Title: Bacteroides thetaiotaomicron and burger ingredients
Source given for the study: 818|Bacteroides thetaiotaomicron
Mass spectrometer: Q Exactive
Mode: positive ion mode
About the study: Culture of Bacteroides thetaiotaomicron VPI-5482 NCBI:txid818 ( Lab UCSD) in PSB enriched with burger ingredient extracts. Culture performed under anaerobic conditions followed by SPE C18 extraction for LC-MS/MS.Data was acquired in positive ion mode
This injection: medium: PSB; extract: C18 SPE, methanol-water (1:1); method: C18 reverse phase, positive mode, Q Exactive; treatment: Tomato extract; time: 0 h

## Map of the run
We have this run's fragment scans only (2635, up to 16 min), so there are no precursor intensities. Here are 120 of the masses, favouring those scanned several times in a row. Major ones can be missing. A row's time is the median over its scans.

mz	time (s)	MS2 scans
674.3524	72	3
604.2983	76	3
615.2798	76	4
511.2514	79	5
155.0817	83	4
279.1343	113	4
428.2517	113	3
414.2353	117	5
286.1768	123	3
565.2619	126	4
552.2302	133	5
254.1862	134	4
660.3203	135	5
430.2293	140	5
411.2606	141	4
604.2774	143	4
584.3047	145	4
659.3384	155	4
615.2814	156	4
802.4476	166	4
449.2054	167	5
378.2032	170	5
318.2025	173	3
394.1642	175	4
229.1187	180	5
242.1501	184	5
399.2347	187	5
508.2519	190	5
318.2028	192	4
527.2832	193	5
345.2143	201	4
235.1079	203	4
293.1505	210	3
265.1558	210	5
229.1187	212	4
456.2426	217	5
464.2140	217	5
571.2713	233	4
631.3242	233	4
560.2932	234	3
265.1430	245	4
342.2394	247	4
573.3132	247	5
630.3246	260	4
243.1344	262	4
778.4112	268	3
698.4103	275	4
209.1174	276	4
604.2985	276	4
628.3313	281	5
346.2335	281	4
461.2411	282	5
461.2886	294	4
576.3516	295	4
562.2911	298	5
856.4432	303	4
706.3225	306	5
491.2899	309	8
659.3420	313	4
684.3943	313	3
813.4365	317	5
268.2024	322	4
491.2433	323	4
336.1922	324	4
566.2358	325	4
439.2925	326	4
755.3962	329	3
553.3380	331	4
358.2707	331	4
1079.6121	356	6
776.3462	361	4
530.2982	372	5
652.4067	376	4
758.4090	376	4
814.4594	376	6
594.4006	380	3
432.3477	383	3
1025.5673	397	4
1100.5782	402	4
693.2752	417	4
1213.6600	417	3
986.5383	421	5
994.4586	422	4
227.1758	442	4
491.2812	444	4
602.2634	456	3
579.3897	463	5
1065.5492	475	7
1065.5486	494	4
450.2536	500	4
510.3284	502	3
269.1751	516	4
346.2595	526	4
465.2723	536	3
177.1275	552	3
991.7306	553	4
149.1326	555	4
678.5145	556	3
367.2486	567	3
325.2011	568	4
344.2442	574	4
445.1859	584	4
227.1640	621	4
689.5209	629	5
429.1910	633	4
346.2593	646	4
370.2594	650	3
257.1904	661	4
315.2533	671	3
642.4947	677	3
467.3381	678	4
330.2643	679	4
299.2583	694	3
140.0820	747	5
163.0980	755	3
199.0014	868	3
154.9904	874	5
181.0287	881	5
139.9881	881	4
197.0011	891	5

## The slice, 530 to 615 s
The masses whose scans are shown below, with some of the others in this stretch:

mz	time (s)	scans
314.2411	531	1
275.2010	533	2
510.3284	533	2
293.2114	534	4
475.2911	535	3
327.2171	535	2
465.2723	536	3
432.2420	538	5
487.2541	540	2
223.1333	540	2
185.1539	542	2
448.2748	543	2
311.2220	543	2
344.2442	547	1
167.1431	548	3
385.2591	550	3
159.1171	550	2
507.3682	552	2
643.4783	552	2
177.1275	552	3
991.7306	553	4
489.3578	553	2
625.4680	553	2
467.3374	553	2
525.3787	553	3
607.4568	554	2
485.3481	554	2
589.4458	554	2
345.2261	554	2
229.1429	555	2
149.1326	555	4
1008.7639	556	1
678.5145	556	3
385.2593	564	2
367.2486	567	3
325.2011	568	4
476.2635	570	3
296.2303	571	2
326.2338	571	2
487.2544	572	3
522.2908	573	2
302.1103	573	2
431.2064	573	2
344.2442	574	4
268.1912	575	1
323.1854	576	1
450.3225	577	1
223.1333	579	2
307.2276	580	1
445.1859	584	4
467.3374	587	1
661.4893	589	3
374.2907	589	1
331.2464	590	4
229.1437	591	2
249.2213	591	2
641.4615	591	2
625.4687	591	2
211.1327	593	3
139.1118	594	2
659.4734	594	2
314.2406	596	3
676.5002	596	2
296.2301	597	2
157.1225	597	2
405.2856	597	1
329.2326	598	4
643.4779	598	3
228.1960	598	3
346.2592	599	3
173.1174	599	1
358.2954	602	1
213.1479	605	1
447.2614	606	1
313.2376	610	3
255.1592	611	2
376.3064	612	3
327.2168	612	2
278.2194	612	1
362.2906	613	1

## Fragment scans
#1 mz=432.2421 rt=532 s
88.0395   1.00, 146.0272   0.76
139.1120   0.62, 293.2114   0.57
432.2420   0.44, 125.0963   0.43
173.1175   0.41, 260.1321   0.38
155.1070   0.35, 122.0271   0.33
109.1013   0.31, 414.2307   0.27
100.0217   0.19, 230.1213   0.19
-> Best ion formula, uncertain: C21H38NO6S+. Another ion of the same compound would help confirm this. Estimated probability 0.81.
Annotated peaks:
  m/z 88.0395 C3H6NO2+
  m/z 100.0217 C4H6NS+
  m/z 109.1013 C8H13+
  m/z 122.0271 C3H8NO2S+
  m/z 125.0963 C8H13O+
  m/z 139.1120 C9H15O+
  m/z 146.0272 C5H8NO2S+
  m/z 155.1070 C9H15O2+
  m/z 173.1175 C9H17O3+
  m/z 230.1213 C11H20NO2S+
  m/z 260.1321 C12H22NO3S+ (C9H16O3 lost)
  m/z 293.2114 C18H29O3+ (C3H9NO3S lost)
  m/z 414.2307 C21H36NO5S+ (H2O lost)
  m/z 432.2420 C21H38NO6S+ precursor

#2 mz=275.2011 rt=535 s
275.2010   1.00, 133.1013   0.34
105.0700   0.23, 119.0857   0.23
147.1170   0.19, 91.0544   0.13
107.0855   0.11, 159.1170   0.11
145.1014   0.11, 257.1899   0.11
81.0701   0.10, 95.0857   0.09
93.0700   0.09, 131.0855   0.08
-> The ion is C18H27O2+. Estimated probability 1.00.
Annotated peaks:
  m/z 81.0701 C6H9+ (C12H18O2 lost)
  m/z 91.0544 C7H7+ (C11H20O2 lost)
  m/z 93.0700 C7H9+ (C11H18O2 lost)
  m/z 95.0857 C7H11+ (C11H16O2 lost)
  m/z 105.0700 C8H9+ (C10H18O2 lost)
  m/z 107.0855 C8H11+ (C10H16O2 lost)
  m/z 119.0857 C9H11+ (C9H16O2 lost)
  m/z 131.0855 C10H11+ (C8H16O2 lost)
  m/z 133.1013 C10H13+ (C8H14O2 lost)
  m/z 145.1014 C11H13+ (C7H14O2 lost)
  m/z 147.1170 C11H15+ (C7H12O2 lost)
  m/z 159.1170 C12H15+ (C6H12O2 lost)
  m/z 257.1899 C18H25O+ (H2O lost)
  m/z 275.2010 C18H27O2+ precursor

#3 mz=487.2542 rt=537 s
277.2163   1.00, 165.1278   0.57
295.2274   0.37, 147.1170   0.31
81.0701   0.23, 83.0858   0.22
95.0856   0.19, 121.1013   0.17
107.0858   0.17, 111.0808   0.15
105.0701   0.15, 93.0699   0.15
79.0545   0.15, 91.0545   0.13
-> The ion is C24H39O10+. Estimated probability 0.92.
Annotated peaks:
  m/z 79.0545 C6H7+
  m/z 81.0701 C6H9+
  m/z 83.0858 C6H11+
  m/z 91.0545 C7H7+
  m/z 93.0699 C7H9+
  m/z 95.0856 C7H11+
  m/z 105.0701 C8H9+
  m/z 107.0858 C8H11+
  m/z 111.0808 C7H11O+
  m/z 121.1013 C9H13+
  m/z 147.1170 C11H15+
  m/z 165.1278 C11H17O+
  m/z 277.2163 C18H29O2+
  m/z 295.2274 C18H31O3+ (C6H8O7 lost)

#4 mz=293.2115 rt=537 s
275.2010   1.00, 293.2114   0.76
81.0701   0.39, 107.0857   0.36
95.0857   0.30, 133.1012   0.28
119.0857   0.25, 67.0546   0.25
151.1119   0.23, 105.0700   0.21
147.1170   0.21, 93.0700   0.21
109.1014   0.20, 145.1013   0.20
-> The ion is C18H29O3+. Estimated probability 1.00. Likely class: Fatty Acyls.
Annotated peaks:
  m/z 67.0546 C5H7+
  m/z 81.0701 C6H9+
  m/z 93.0700 C7H9+
  m/z 95.0857 C7H11+ (C11H18O3 lost)
  m/z 105.0700 C8H9+ (C10H20O3 lost)
  m/z 107.0857 C8H11+ (C10H18O3 lost)
  m/z 109.1014 C8H13+ (C10H16O3 lost)
  m/z 119.0857 C9H11+ (C9H18O3 lost)
  m/z 133.1012 C10H13+ (C8H16O3 lost)
  m/z 145.1013 C11H13+ (C7H16O3 lost)
  m/z 147.1170 C11H15+ (C7H14O3 lost)
  m/z 151.1119 C10H15O+ (C8H14O2 lost)
  m/z 275.2010 C18H27O2+ (H2O lost)
  m/z 293.2114 C18H29O3+ precursor

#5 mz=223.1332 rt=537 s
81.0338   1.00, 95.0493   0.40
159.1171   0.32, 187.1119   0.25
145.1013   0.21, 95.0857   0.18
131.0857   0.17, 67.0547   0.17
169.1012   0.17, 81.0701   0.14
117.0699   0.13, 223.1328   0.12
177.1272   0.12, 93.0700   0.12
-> The ion is C13H19O3+. Estimated probability 1.00.
Annotated peaks:
  m/z 67.0547 C5H7+ (C8H12O3 lost)
  m/z 81.0338 C5H5O+ (C8H14O2 lost)
  m/z 81.0701 C6H9+ (C7H10O3 lost)
  m/z 93.0700 C7H9+ (C6H10O3 lost)
  m/z 95.0493 C6H7O+ (C7H12O2 lost)
  m/z 95.0857 C7H11+ (C6H8O3 lost)
  m/z 117.0699 C9H9+ (C4H10O3 lost)
  m/z 131.0857 C10H11+ (C3H8O3 lost)
  m/z 145.1013 C11H13+ (C2H6O3 lost)
  m/z 159.1171 C12H15+ (CH2O2 + H2O lost)
  m/z 169.1012 C13H13+ (3 H2O lost)
  m/z 177.1272 C12H17O+ (CH2O2 lost)
  m/z 187.1119 C13H15O+ (2 H2O lost)
  m/z 223.1328 C13H19O3+ precursor

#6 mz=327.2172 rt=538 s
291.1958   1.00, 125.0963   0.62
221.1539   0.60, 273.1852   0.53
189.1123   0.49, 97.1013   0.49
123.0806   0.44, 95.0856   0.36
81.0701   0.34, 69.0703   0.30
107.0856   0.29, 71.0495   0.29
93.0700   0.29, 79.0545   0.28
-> The ion is C18H31O5+. Estimated probability 1.00.
Annotated peaks:
  m/z 69.0703 C5H9+
  m/z 71.0495 C4H7O+
  m/z 79.0545 C6H7+
  m/z 81.0701 C6H9+
  m/z 93.0700 C7H9+
  m/z 95.0856 C7H11+
  m/z 97.1013 C7H13+
  m/z 107.0856 C8H11+
  m/z 123.0806 C8H11O+
  m/z 125.0963 C8H13O+
  m/z 189.1123 C9H17O4+ (C9H14O lost)
  m/z 221.1539 C14H21O2+ (C4H10O3 lost)
  m/z 273.1852 C18H25O2+ (3 H2O lost)
  m/z 291.1958 C18H27O3+ (2 H2O lost)

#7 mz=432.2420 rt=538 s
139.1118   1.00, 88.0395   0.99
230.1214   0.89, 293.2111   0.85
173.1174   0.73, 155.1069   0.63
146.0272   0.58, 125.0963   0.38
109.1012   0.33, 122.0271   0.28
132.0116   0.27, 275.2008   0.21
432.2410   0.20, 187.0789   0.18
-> Best ion formula, uncertain: C21H38NO6S+. Another ion of the same compound would help confirm this. Estimated probability 0.76.
Annotated peaks:
  m/z 88.0395 C3H6NO2+
  m/z 109.1012 C8H13+
  m/z 122.0271 C3H8NO2S+
  m/z 125.0963 C8H13O+
  m/z 132.0116 C4H6NO2S+
  m/z 139.1118 C9H15O+
  m/z 146.0272 C5H8NO2S+
  m/z 155.1069 C9H15O2+
  m/z 173.1174 C9H17O3+
  m/z 187.0789 C9H15O2S+
  m/z 230.1214 C11H20NO2S+
  m/z 275.2008 C18H27O2+
  m/z 293.2111 C18H29O3+ (C3H9NO3S lost)
  m/z 432.2410 C21H38NO6S+ precursor

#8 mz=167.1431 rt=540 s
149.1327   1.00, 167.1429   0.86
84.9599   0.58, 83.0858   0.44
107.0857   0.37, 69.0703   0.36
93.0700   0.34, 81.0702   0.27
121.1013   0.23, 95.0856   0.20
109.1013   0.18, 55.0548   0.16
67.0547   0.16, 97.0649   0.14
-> The ion is C11H19O+. Estimated probability 1.00.
Annotated peaks:
  m/z 55.0548 C4H7+ (C7H12O lost)
  m/z 67.0547 C5H7+ (C6H12O lost)
  m/z 69.0703 C5H9+ (C6H10O lost)
  m/z 81.0702 C6H9+ (C5H10O lost)
  m/z 83.0858 C6H11+ (C5H8O lost)
  m/z 93.0700 C7H9+ (C4H10O lost)
  m/z 95.0856 C7H11+ (C4H8O lost)
  m/z 97.0649 C6H9O+ (C5H10 lost)
  m/z 107.0857 C8H11+ (C3H8O lost)
  m/z 109.1013 C8H13+ (C3H6O lost)
  m/z 121.1013 C9H13+ (C2H6O lost)
  m/z 149.1327 C11H17+ (H2O lost)
  m/z 167.1429 C11H19O+ precursor

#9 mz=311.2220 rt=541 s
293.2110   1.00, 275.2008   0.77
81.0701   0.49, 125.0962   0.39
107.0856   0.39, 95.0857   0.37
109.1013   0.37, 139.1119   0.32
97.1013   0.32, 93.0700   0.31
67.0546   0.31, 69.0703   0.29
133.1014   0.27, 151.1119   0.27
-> The ion is C18H31O4+. Estimated probability 1.00.
Annotated peaks:
  m/z 67.0546 C5H7+
  m/z 69.0703 C5H9+
  m/z 81.0701 C6H9+
  m/z 93.0700 C7H9+
  m/z 95.0857 C7H11+
  m/z 97.1013 C7H13+
  m/z 107.0856 C8H11+
  m/z 109.1013 C8H13+
  m/z 125.0962 C8H13O+ (C10H18O3 lost)
  m/z 133.1014 C10H13+ (C8H18O4 lost)
  m/z 139.1119 C9H15O+ (C9H16O3 lost)
  m/z 151.1119 C10H15O+ (C8H16O3 lost)
  m/z 275.2008 C18H27O2+ (2 H2O lost)
  m/z 293.2110 C18H29O3+ (H2O lost)

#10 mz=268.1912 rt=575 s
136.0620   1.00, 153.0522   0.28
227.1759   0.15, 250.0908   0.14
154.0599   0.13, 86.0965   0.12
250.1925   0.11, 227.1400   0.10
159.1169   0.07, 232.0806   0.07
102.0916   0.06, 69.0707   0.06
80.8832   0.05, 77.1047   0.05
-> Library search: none. No formula scored well. Fragments with one fitting formula: 102.0916 C5H12NO+, 86.0965 C5H12N+.

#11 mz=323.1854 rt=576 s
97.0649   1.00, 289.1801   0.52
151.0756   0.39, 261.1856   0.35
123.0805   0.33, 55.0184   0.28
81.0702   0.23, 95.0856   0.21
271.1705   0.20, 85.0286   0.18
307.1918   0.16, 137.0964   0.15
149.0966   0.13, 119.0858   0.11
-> Best ion formula, uncertain: C18H27O5+. Estimated probability 0.80.
Annotated peaks:
  m/z 55.0184 C3H3O+
  m/z 81.0702 C6H9+
  m/z 85.0286 C4H5O2+
  m/z 95.0856 C7H11+
  m/z 97.0649 C6H9O+
  m/z 119.0858 C9H11+
  m/z 123.0805 C8H11O+
  m/z 137.0964 C9H13O+ (C9H14O4 lost)
  m/z 149.0966 C10H13O+ (C8H14O4 lost)
  m/z 151.0756 C9H11O2+ (C9H16O3 lost)
  m/z 261.1856 C17H25O2+ (CH2O3 lost)

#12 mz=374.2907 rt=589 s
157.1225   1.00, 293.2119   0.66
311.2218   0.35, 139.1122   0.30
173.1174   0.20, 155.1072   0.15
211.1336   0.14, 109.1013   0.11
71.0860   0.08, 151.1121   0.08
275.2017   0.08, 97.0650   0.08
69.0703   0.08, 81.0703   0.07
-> Likely formula C20H36O5 ([M+NH4]+, ion C20H40NO5+). Estimated probability 0.85. Likely class: Fatty Acyls.
Annotated peaks:
  m/z 69.0703 C5H9+
  m/z 71.0860 C5H11+
  m/z 81.0703 C6H9+
  m/z 97.0650 C6H9O+
  m/z 109.1013 C8H13+
  m/z 139.1122 C9H15O+
  m/z 151.1121 C10H15O+
  m/z 155.1072 C9H15O2+
  m/z 157.1225 C9H17O2+
  m/z 173.1174 C9H17O3+
  m/z 275.2017 C18H27O2+
  m/z 293.2119 C18H29O3+
  m/z 311.2218 C18H31O4+

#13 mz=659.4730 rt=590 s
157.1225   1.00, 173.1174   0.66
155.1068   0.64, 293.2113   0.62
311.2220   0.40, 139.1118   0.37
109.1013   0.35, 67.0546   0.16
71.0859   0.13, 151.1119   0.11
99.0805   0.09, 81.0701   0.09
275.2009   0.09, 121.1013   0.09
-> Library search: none. Formula candidates: C36H67O10+ 0.83. If right, neutral C36H66O10, [M+H]+. Assuming C36H67O10+: fragments: 311.2220 C18H31O4+, 293.2113 C18H29O3+, 275.2009 C18H27O2+, 173.1174 C9H17O3+, 157.1225 C9H17O2+, 155.1068 C9H15O2+, 151.1119 C10H15O+, 139.1118 C9H15O+, 121.1013 C9H13+, 109.1013 C8H13+, 99.0805 C6H11O+, 81.0701 C6H9+, 71.0859 C5H11+, 67.0546 C5H7+.

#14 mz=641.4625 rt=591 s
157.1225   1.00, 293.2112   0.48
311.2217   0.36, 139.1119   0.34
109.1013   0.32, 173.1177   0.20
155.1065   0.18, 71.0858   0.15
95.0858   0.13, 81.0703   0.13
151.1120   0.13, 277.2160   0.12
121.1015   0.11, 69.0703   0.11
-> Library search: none. Formula candidates: C36H65O9+ 0.84. If right, neutral C36H64O9, [M+H]+. Assuming C36H65O9+: assigned ions: 311.2217 C18H31O4+, 293.2112 C18H29O3+, 277.2160 C18H29O2+, 173.1177 C9H17O3+, 157.1225 C9H17O2+, 155.1065 C9H15O2+, 151.1120 C10H15O+, 139.1119 C9H15O+, 121.1015 C9H13+, 109.1013 C8H13+, 95.0858 C7H11+, 81.0703 C6H9+, 71.0858 C5H11+, 69.0703 C5H9+.

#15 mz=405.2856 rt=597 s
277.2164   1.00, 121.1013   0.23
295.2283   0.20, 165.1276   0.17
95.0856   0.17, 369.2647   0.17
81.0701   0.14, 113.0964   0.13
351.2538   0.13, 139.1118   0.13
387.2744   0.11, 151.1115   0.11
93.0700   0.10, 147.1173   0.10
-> A weak lead: MG 18:1;O3, C21H40O7, [M+H]+. Estimated probability 0.52.
Annotated peaks:
  m/z 81.0701 C6H9+
  m/z 93.0700 C7H9+
  m/z 95.0856 C7H11+
  m/z 113.0964 C7H13O+
  m/z 121.1013 C9H13+
  m/z 139.1118 C9H15O+
  m/z 147.1173 C11H15+
  m/z 151.1115 C10H15O+
  m/z 165.1276 C11H17O+
  m/z 277.2164 C18H29O2+
  m/z 351.2538 C21H35O4+ (3 H2O lost)
  m/z 369.2647 C21H37O5+ (2 H2O lost)
  m/z 387.2744 C21H39O6+ (H2O lost)

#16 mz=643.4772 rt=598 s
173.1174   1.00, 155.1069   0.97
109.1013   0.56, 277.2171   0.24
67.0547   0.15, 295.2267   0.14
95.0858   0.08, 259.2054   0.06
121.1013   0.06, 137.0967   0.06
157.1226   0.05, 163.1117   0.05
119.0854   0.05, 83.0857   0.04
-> Best ion formula, uncertain: C36H67O9+. Another ion of the same compound would help confirm this. Estimated probability 0.61.
Annotated peaks:
  m/z 67.0547 C5H7+
  m/z 83.0857 C6H11+
  m/z 95.0858 C7H11+
  m/z 109.1013 C8H13+
  m/z 119.0854 C9H11+
  m/z 121.1013 C9H13+
  m/z 137.0967 C9H13O+
  m/z 155.1069 C9H15O2+
  m/z 157.1226 C9H17O2+
  m/z 163.1117 C11H15O+
  m/z 173.1174 C9H17O3+
  m/z 259.2054 C18H27O+
  m/z 277.2171 C18H29O2+
  m/z 295.2267 C18H31O3+

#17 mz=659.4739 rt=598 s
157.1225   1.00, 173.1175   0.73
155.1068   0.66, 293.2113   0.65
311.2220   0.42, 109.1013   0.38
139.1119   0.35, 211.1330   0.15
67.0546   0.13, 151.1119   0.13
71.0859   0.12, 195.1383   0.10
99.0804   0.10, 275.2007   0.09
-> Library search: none. Formula candidates: C36H67O10+ 0.83. If right, neutral C36H66O10, [M+H]+. Assuming C36H67O10+: fragment formulas: 311.2220 C18H31O4+, 293.2113 C18H29O3+, 275.2007 C18H27O2+, 211.1330 C12H19O3+, 195.1383 C12H19O2+, 173.1175 C9H17O3+, 157.1225 C9H17O2+, 155.1068 C9H15O2+, 151.1119 C10H15O+, 139.1119 C9H15O+, 109.1013 C8H13+, 99.0804 C6H11O+, 71.0859 C5H11+, 67.0546 C5H7+.

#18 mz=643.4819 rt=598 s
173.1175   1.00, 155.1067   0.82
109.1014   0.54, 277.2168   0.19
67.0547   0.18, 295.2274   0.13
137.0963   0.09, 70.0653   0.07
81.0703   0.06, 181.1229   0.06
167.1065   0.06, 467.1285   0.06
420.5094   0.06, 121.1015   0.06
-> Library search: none. No formula scored well. Fragments with one fitting formula: 173.1175 C9H17O3+, 155.1067 C9H15O2+, 137.0963 C9H13O+, 121.1015 C9H13+, 109.1014 C8H13+, 81.0703 C6H9+, 70.0653 C4H8N+, 67.0547 C5H7+.

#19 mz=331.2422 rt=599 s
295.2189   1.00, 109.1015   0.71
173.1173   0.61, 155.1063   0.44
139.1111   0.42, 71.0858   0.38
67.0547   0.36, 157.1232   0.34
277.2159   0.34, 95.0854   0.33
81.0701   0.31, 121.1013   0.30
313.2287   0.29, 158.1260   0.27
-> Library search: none. No formula scored well. Fragments with one fitting formula: 121.1013 C9H13+, 109.1015 C8H13+, 95.0854 C7H11+, 81.0701 C6H9+, 71.0858 C5H11+, 67.0547 C5H7+.

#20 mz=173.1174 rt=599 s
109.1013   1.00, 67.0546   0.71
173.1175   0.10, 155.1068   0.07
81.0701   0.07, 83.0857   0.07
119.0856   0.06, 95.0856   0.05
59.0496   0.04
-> The ion is C9H17O3+. Estimated probability 1.00.
Annotated peaks:
  m/z 59.0496 C3H7O+ (C6H10O2 lost)
  m/z 67.0546 C5H7+ (C4H10O3 lost)
  m/z 81.0701 C6H9+ (C3H8O3 lost)
  m/z 83.0857 C6H11+ (C3H6O3 lost)
  m/z 95.0856 C7H11+ (C2H6O3 lost)
  m/z 109.1013 C8H13+ (CH2O2 + H2O lost)
  m/z 119.0856 C9H11+ (3 H2O lost)
  m/z 155.1068 C9H15O2+ (H2O lost)
  m/z 173.1175 C9H17O3+ precursor

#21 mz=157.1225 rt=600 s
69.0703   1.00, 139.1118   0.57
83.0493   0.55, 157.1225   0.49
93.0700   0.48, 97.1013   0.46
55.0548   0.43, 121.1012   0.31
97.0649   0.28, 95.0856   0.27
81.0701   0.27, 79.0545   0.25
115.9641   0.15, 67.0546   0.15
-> The ion is C9H17O2+. Estimated probability 1.00.
Annotated peaks:
  m/z 55.0548 C4H7+ (C5H10O2 lost)
  m/z 67.0546 C5H7+ (C4H10O2 lost)
  m/z 69.0703 C5H9+ (C4H8O2 lost)
  m/z 79.0545 C6H7+
  m/z 81.0701 C6H9+ (C3H8O2 lost)
  m/z 83.0493 C5H7O+ (C4H10O lost)
  m/z 93.0700 C7H9+
  m/z 95.0856 C7H11+ (C2H6O2 lost)
  m/z 97.0649 C6H9O+ (C3H8O lost)
  m/z 97.1013 C7H13+ (C2H4O2 lost)
  m/z 121.1012 C9H13+ (2 H2O lost)
  m/z 139.1118 C9H15O+ (H2O lost)
  m/z 157.1225 C9H17O2+ precursor

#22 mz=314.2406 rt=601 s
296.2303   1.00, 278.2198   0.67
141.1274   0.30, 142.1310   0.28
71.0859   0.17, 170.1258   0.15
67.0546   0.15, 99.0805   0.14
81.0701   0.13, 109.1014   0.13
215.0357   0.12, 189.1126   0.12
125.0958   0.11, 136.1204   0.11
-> The ion is C18H33O4+. The selected precursor is its M+1 isotope peak.

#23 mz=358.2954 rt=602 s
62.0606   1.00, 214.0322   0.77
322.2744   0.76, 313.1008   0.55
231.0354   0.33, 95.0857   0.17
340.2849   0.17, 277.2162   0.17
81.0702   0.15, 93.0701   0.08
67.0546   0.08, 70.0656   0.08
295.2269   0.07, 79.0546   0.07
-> The ion is C20H40NO4+. Estimated probability 0.99.
Annotated peaks:
  m/z 62.0606 C2H8NO+
  m/z 67.0546 C5H7+
  m/z 70.0656 C4H8N+
  m/z 79.0546 C6H7+
  m/z 81.0702 C6H9+
  m/z 93.0701 C7H9+
  m/z 95.0857 C7H11+
  m/z 277.2162 C18H29O2+
  m/z 295.2269 C18H31O3+
  m/z 322.2744 C20H36NO2+ (2 H2O lost)
  m/z 340.2849 C20H38NO3+ (H2O lost)

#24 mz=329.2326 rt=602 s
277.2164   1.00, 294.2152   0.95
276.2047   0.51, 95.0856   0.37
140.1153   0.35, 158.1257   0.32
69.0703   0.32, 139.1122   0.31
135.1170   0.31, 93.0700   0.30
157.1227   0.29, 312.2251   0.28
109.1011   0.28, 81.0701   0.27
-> Best ion formula, uncertain: C18H33O5+. Estimated probability 0.85.
Annotated peaks:
  m/z 69.0703 C5H9+
  m/z 81.0701 C6H9+
  m/z 93.0700 C7H9+
  m/z 95.0856 C7H11+
  m/z 109.1011 C8H13+
  m/z 135.1170 C10H15+ (C8H18O5 lost)
  m/z 139.1122 C9H15O+ (C9H18O4 lost)
  m/z 157.1227 C9H17O2+ (C9H16O3 lost)

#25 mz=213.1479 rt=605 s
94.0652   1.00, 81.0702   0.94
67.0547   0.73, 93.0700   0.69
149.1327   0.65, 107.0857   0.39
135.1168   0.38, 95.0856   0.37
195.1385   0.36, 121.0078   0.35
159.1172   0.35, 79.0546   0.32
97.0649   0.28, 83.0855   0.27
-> The ion is C12H21O3+. Estimated probability 1.00.
Annotated peaks:
  m/z 67.0547 C5H7+ (C7H14O3 lost)
  m/z 79.0546 C6H7+ (C6H14O3 lost)
  m/z 81.0702 C6H9+ (C6H12O3 lost)
  m/z 83.0855 C6H11+ (C6H10O3 lost)
  m/z 93.0700 C7H9+ (C5H12O3 lost)
  m/z 95.0856 C7H11+ (C5H10O3 lost)
  m/z 97.0649 C6H9O+ (C6H12O2 lost)
  m/z 107.0857 C8H11+ (C4H10O3 lost)
  m/z 135.1168 C10H15+ (C2H6O3 lost)
  m/z 149.1327 C11H17+ (CH2O2 + H2O lost)
  m/z 159.1172 C12H15+ (3 H2O lost)
  m/z 195.1385 C12H19O2+ (H2O lost)
Chance of each structure for C12H22O4 [M+H-H2O]+:
  Dodecanedioic acid, O=C(O)CCCCCCCCCCC(=O)O: 0.13
  other: 0.87

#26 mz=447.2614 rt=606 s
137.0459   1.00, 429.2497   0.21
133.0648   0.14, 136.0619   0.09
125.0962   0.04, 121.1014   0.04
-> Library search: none. Formula candidates: C23H35N4O5+ 0.41. Fragments with one fitting formula: 137.0459 C5H5N4O+, 136.0619 C5H6N5+.

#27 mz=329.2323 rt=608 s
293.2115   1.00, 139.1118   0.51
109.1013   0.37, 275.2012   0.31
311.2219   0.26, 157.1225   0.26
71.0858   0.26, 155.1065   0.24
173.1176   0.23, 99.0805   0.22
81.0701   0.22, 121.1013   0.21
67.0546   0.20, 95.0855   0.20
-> A weak lead: FA 18:2;O3, C18H32O5, [M+H]+. Estimated probability 0.53.
Annotated peaks:
  m/z 67.0546 C5H7+
  m/z 71.0858 C5H11+
  m/z 81.0701 C6H9+
  m/z 95.0855 C7H11+
  m/z 99.0805 C6H11O+
  m/z 109.1013 C8H13+
  m/z 121.1013 C9H13+
  m/z 139.1118 C9H15O+ (C9H18O4 lost)
  m/z 155.1065 C9H15O2+ (C9H18O3 lost)
  m/z 157.1225 C9H17O2+ (C9H16O3 lost)
  m/z 173.1176 C9H17O3+ (C9H16O2 lost)
  m/z 275.2012 C18H27O2+ (3 H2O lost)
  m/z 293.2115 C18H29O3+ (2 H2O lost)
  m/z 311.2219 C18H31O4+ (H2O lost)

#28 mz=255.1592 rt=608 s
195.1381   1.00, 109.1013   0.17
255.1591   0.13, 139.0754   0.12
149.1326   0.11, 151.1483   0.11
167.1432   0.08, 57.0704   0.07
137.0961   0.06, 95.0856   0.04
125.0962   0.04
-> The ion is C14H23O4+. Estimated probability 0.99.
Annotated peaks:
  m/z 57.0704 C4H9+ (C10H14O4 lost)
  m/z 95.0856 C7H11+ (C7H12O4 lost)
  m/z 109.1013 C8H13+ (C6H10O4 lost)
  m/z 125.0962 C8H13O+ (C6H10O3 lost)
  m/z 137.0961 C9H13O+ (C5H10O3 lost)
  m/z 139.0754 C8H11O2+ (C6H12O2 lost)
  m/z 149.1326 C11H17+ (C3H6O4 lost)
  m/z 151.1483 C11H19+ (C3H4O4 lost)
  m/z 167.1432 C11H19O+ (C3H4O3 lost)
  m/z 195.1381 C12H19O2+ (C2H4O2 lost)
  m/z 255.1591 C14H23O4+ precursor

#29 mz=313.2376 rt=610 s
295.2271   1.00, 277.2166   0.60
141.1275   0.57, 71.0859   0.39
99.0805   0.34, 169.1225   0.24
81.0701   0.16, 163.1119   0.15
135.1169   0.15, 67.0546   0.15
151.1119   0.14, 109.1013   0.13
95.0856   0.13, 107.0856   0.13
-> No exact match. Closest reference: FA 18:2;O ([M+H]+ 297.2424), shifted by +15.9949 (+O). Formula C18H32O4, [M+H]+. Probably an extra oxygen (hydroxylated or oxidized form); the site is not known. The scaffold is a hypothesis.
Annotated peaks:
  m/z 67.0546 C5H7+
  m/z 71.0859 C5H11+
  m/z 81.0701 C6H9+
  m/z 95.0856 C7H11+
  m/z 99.0805 C6H11O+
  m/z 107.0856 C8H11+
  m/z 109.1013 C8H13+
  m/z 135.1169 C10H15+ (C8H18O4 lost)
  m/z 151.1119 C10H15O+ (C8H18O3 lost)
  m/z 163.1119 C11H15O+
  m/z 169.1225 C10H17O2+ (C8H16O2 lost)
  m/z 277.2166 C18H29O2+ (2 H2O lost)
  m/z 295.2271 C18H31O3+ (H2O lost)

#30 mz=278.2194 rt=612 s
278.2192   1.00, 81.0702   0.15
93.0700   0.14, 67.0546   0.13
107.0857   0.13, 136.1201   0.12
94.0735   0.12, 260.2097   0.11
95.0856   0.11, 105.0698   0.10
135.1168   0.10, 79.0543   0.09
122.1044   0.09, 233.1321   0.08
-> Likely formula C18H30O3 ([M+H-H2O]+, ion C18H29O2+). The selected precursor is its M+1 isotope peak. Estimated probability 0.78.

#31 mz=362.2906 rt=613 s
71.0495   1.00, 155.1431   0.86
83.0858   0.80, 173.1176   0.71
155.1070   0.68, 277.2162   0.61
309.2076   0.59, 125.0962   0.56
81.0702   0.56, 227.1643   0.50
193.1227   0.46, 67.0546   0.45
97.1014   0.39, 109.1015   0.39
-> A weak lead: FA 19:1;O3, C19H36O5, [M+NH4]+. Estimated probability 0.63.
Annotated peaks:
  m/z 67.0546 C5H7+
  m/z 71.0495 C4H7O+
  m/z 81.0702 C6H9+
  m/z 83.0858 C6H11+
  m/z 97.1014 C7H13+
  m/z 109.1015 C8H13+
  m/z 125.0962 C8H13O+
  m/z 155.1070 C9H15O2+
  m/z 155.1431 C10H19O+
  m/z 173.1176 C9H17O3+ (C10H23NO2 lost)
  m/z 193.1227 C12H17O2+
  m/z 277.2162 C18H29O2+

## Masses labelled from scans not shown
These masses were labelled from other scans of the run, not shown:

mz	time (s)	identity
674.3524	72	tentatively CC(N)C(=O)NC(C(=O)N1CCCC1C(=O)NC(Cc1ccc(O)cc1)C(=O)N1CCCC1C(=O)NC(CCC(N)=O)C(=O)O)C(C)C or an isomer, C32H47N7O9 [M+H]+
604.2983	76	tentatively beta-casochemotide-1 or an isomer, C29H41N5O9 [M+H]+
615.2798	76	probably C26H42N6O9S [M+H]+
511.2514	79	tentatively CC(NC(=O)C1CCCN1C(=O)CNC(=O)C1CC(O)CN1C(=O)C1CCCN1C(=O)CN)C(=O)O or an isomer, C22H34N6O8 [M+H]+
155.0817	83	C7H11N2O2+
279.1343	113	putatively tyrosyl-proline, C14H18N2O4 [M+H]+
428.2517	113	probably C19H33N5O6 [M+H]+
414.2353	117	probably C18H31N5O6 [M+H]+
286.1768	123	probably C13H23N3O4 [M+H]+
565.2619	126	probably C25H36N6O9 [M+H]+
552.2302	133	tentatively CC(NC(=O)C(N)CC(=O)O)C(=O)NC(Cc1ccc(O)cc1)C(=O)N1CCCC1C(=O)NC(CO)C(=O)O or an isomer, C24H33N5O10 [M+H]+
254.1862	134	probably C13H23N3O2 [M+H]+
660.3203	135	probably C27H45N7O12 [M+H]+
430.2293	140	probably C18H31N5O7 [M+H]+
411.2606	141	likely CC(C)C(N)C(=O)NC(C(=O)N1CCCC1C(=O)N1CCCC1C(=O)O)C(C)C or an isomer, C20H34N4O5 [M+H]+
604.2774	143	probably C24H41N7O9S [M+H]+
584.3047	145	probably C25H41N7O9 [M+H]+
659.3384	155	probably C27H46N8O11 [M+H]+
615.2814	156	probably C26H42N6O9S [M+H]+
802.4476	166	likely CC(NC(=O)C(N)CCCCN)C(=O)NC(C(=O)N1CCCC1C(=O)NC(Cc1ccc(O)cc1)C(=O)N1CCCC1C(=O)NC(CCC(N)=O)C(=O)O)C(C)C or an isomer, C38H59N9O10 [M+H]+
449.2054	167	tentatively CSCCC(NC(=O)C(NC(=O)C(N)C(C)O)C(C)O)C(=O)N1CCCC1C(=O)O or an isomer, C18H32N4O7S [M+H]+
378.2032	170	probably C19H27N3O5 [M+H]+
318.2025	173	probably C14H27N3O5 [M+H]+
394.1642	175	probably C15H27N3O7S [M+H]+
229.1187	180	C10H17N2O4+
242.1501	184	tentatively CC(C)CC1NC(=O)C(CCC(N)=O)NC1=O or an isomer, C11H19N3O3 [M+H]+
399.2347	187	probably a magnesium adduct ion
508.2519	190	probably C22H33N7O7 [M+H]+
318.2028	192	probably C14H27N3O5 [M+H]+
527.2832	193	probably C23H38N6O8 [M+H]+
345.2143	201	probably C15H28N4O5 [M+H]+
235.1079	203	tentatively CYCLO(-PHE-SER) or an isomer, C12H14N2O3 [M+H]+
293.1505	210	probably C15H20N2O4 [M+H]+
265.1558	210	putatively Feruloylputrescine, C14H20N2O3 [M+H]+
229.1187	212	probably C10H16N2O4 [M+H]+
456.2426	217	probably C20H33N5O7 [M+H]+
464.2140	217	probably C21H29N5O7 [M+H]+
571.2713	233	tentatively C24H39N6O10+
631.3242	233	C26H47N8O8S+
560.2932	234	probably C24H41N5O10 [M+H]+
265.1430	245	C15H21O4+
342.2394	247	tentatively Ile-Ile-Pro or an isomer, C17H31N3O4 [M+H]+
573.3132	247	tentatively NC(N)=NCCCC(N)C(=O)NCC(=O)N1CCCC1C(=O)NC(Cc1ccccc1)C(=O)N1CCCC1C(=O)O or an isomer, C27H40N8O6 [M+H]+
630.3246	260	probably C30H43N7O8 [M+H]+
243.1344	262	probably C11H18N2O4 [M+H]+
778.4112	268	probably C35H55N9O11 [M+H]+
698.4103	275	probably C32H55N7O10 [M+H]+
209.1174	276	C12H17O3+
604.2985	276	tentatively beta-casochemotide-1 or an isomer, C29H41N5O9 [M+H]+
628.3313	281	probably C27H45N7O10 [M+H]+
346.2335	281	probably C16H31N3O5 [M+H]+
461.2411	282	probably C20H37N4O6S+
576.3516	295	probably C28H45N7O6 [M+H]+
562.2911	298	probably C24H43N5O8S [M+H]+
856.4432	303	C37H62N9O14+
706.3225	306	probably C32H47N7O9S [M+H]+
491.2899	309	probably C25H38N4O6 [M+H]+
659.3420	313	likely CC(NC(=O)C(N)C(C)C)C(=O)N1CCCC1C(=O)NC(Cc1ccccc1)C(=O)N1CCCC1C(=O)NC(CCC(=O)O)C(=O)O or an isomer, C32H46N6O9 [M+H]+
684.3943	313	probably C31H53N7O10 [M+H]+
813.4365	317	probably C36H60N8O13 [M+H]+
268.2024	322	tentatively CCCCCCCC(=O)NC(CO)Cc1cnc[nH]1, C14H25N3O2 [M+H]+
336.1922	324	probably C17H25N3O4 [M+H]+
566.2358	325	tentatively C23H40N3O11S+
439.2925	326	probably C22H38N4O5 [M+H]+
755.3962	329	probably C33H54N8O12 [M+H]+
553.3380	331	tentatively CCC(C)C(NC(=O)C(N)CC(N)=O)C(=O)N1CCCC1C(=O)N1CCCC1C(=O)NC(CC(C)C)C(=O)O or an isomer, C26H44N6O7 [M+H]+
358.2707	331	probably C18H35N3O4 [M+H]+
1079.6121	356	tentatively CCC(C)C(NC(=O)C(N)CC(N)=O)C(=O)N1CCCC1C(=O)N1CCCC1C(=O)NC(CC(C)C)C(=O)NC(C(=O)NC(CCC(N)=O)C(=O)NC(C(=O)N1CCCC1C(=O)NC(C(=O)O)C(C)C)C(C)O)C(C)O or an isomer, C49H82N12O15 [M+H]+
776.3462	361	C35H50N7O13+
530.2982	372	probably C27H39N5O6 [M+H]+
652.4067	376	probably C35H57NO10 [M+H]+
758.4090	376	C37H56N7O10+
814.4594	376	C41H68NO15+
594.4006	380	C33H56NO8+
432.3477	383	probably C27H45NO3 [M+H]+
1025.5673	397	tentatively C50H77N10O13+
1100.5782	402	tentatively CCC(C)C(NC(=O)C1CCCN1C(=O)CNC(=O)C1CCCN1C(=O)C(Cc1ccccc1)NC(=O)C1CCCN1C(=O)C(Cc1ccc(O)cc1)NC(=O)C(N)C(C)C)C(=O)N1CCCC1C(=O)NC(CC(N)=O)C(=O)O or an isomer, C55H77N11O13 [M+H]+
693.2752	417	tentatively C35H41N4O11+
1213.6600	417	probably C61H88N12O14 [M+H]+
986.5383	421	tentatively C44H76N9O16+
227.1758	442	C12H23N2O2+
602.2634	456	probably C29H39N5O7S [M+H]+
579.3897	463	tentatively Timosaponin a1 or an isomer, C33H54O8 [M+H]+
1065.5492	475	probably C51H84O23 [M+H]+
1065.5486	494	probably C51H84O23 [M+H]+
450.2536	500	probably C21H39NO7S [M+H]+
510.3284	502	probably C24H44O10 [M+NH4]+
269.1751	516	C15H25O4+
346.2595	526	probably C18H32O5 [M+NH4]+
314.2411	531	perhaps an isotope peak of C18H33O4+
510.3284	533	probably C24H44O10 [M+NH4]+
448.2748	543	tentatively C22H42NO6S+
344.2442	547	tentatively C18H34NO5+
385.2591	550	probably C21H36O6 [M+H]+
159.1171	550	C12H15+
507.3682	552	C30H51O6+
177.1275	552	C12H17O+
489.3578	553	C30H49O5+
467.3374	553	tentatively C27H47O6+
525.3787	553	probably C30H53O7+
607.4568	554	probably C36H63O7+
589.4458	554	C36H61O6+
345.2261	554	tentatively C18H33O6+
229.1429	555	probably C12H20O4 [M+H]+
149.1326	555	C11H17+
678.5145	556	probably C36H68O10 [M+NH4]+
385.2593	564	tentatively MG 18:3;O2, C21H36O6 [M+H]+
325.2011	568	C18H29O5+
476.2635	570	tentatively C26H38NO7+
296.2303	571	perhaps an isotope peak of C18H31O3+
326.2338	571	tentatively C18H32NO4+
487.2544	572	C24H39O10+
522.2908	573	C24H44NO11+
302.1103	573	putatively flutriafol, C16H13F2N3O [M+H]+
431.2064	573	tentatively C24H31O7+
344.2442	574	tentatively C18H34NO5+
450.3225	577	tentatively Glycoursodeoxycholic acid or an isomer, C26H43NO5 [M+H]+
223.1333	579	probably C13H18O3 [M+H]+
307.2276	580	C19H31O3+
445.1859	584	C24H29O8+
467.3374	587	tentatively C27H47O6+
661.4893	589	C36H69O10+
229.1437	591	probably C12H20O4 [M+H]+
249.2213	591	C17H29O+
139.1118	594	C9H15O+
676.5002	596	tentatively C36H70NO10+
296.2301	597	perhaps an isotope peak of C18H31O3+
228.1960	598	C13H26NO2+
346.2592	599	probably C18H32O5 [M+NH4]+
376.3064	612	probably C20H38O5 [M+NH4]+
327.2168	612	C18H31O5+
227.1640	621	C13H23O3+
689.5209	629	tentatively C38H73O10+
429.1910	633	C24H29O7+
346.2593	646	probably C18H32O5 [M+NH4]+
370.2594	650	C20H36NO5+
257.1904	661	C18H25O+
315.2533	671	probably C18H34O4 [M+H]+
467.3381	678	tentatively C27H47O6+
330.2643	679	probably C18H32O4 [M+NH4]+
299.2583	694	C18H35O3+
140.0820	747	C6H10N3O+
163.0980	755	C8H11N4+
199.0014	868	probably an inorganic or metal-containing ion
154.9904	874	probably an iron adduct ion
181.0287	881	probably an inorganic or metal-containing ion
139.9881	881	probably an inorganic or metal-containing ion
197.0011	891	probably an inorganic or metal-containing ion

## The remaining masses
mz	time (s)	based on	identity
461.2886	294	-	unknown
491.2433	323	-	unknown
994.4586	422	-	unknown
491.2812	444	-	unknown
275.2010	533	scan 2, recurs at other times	C18H27O2+ (perhaps background, or a peak's tail)
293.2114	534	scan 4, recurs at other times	C18H29O3+ (perhaps background, or a peak's tail)
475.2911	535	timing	probably [M+H-H2O]+ of the molecule that gives 510.3284 (C24H44O10)
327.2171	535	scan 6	C18H31O5+
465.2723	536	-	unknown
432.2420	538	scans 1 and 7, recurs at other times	tentatively C21H38NO6S+ (perhaps background, or a peak's tail)
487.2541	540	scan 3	C24H39O10+
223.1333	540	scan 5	C13H19O3+
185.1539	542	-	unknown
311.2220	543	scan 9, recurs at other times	C18H31O4+ (perhaps background, or a peak's tail)
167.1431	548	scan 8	C11H19O+
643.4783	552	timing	probably [M+H-H2O]+ of the molecule that gives 678.5145 (C36H68O10)
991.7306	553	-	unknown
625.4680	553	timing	probably [M+H-2H2O]+ of the molecule that gives 678.5145 (C36H68O10)
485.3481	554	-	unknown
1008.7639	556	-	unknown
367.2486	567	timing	probably [M+H-H2O]+ of the molecule that gives 385.2593 (tentatively MG 18:3;O2)
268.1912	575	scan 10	unknown
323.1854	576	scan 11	tentatively C18H27O5+
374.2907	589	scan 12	probably C20H36O5 [M+NH4]+
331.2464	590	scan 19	unknown
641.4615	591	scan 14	unknown
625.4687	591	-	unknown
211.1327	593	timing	probably [M+H-H2O]+ of the molecule that gives 229.1437 (C12H20O4)
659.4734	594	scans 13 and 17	unknown
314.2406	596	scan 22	perhaps an isotope peak of C18H33O4+
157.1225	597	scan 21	C9H17O2+
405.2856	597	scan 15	tentatively MG 18:1;O3, C21H40O7 [M+H]+
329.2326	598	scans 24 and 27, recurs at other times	tentatively FA 18:2;O3, C18H32O5 [M+H]+ (perhaps background, or a peak's tail)
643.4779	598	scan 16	tentatively C36H67O9+
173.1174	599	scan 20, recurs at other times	C9H17O3+ (perhaps background, or a peak's tail)
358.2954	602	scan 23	C20H40NO4+
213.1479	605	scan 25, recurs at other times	C12H21O3+ (perhaps background, or a peak's tail)
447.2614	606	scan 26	unknown
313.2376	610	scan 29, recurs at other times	probably C18H32O4 [M+H]+ (perhaps background, or a peak's tail)
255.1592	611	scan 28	C14H23O4+
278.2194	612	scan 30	perhaps an isotope peak of C18H29O2+
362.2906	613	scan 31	tentatively FA 19:1;O3, C19H36O5 [M+NH4]+
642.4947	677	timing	probably [2M+NH4]+ of the molecule that gives 330.2643 (C18H32O4)

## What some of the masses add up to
- At 533 s, 2 masses probably come from one molecule, C24H44O10: 510.3284 [M+NH4]+ and 475.2911 [M+H-H2O]+.
- At 556 s, 3 masses probably come from one molecule, C36H68O10: 678.5145 [M+NH4]+, 643.4783 [M+H-H2O]+ and 625.4680 [M+H-2H2O]+.
- At 564 s, 2 masses probably come from one molecule, tentatively MG 18:3;O2 (C21H36O6): 385.2593 [M+H]+ and 367.2486 [M+H-H2O]+.
- At 591 s, 2 masses probably come from one molecule, C12H20O4: 229.1437 [M+H]+ and 211.1327 [M+H-H2O]+.
- At 679 s, 2 masses probably come from one molecule, C18H32O4: 330.2643 [M+NH4]+ and 642.4947 [2M+NH4]+.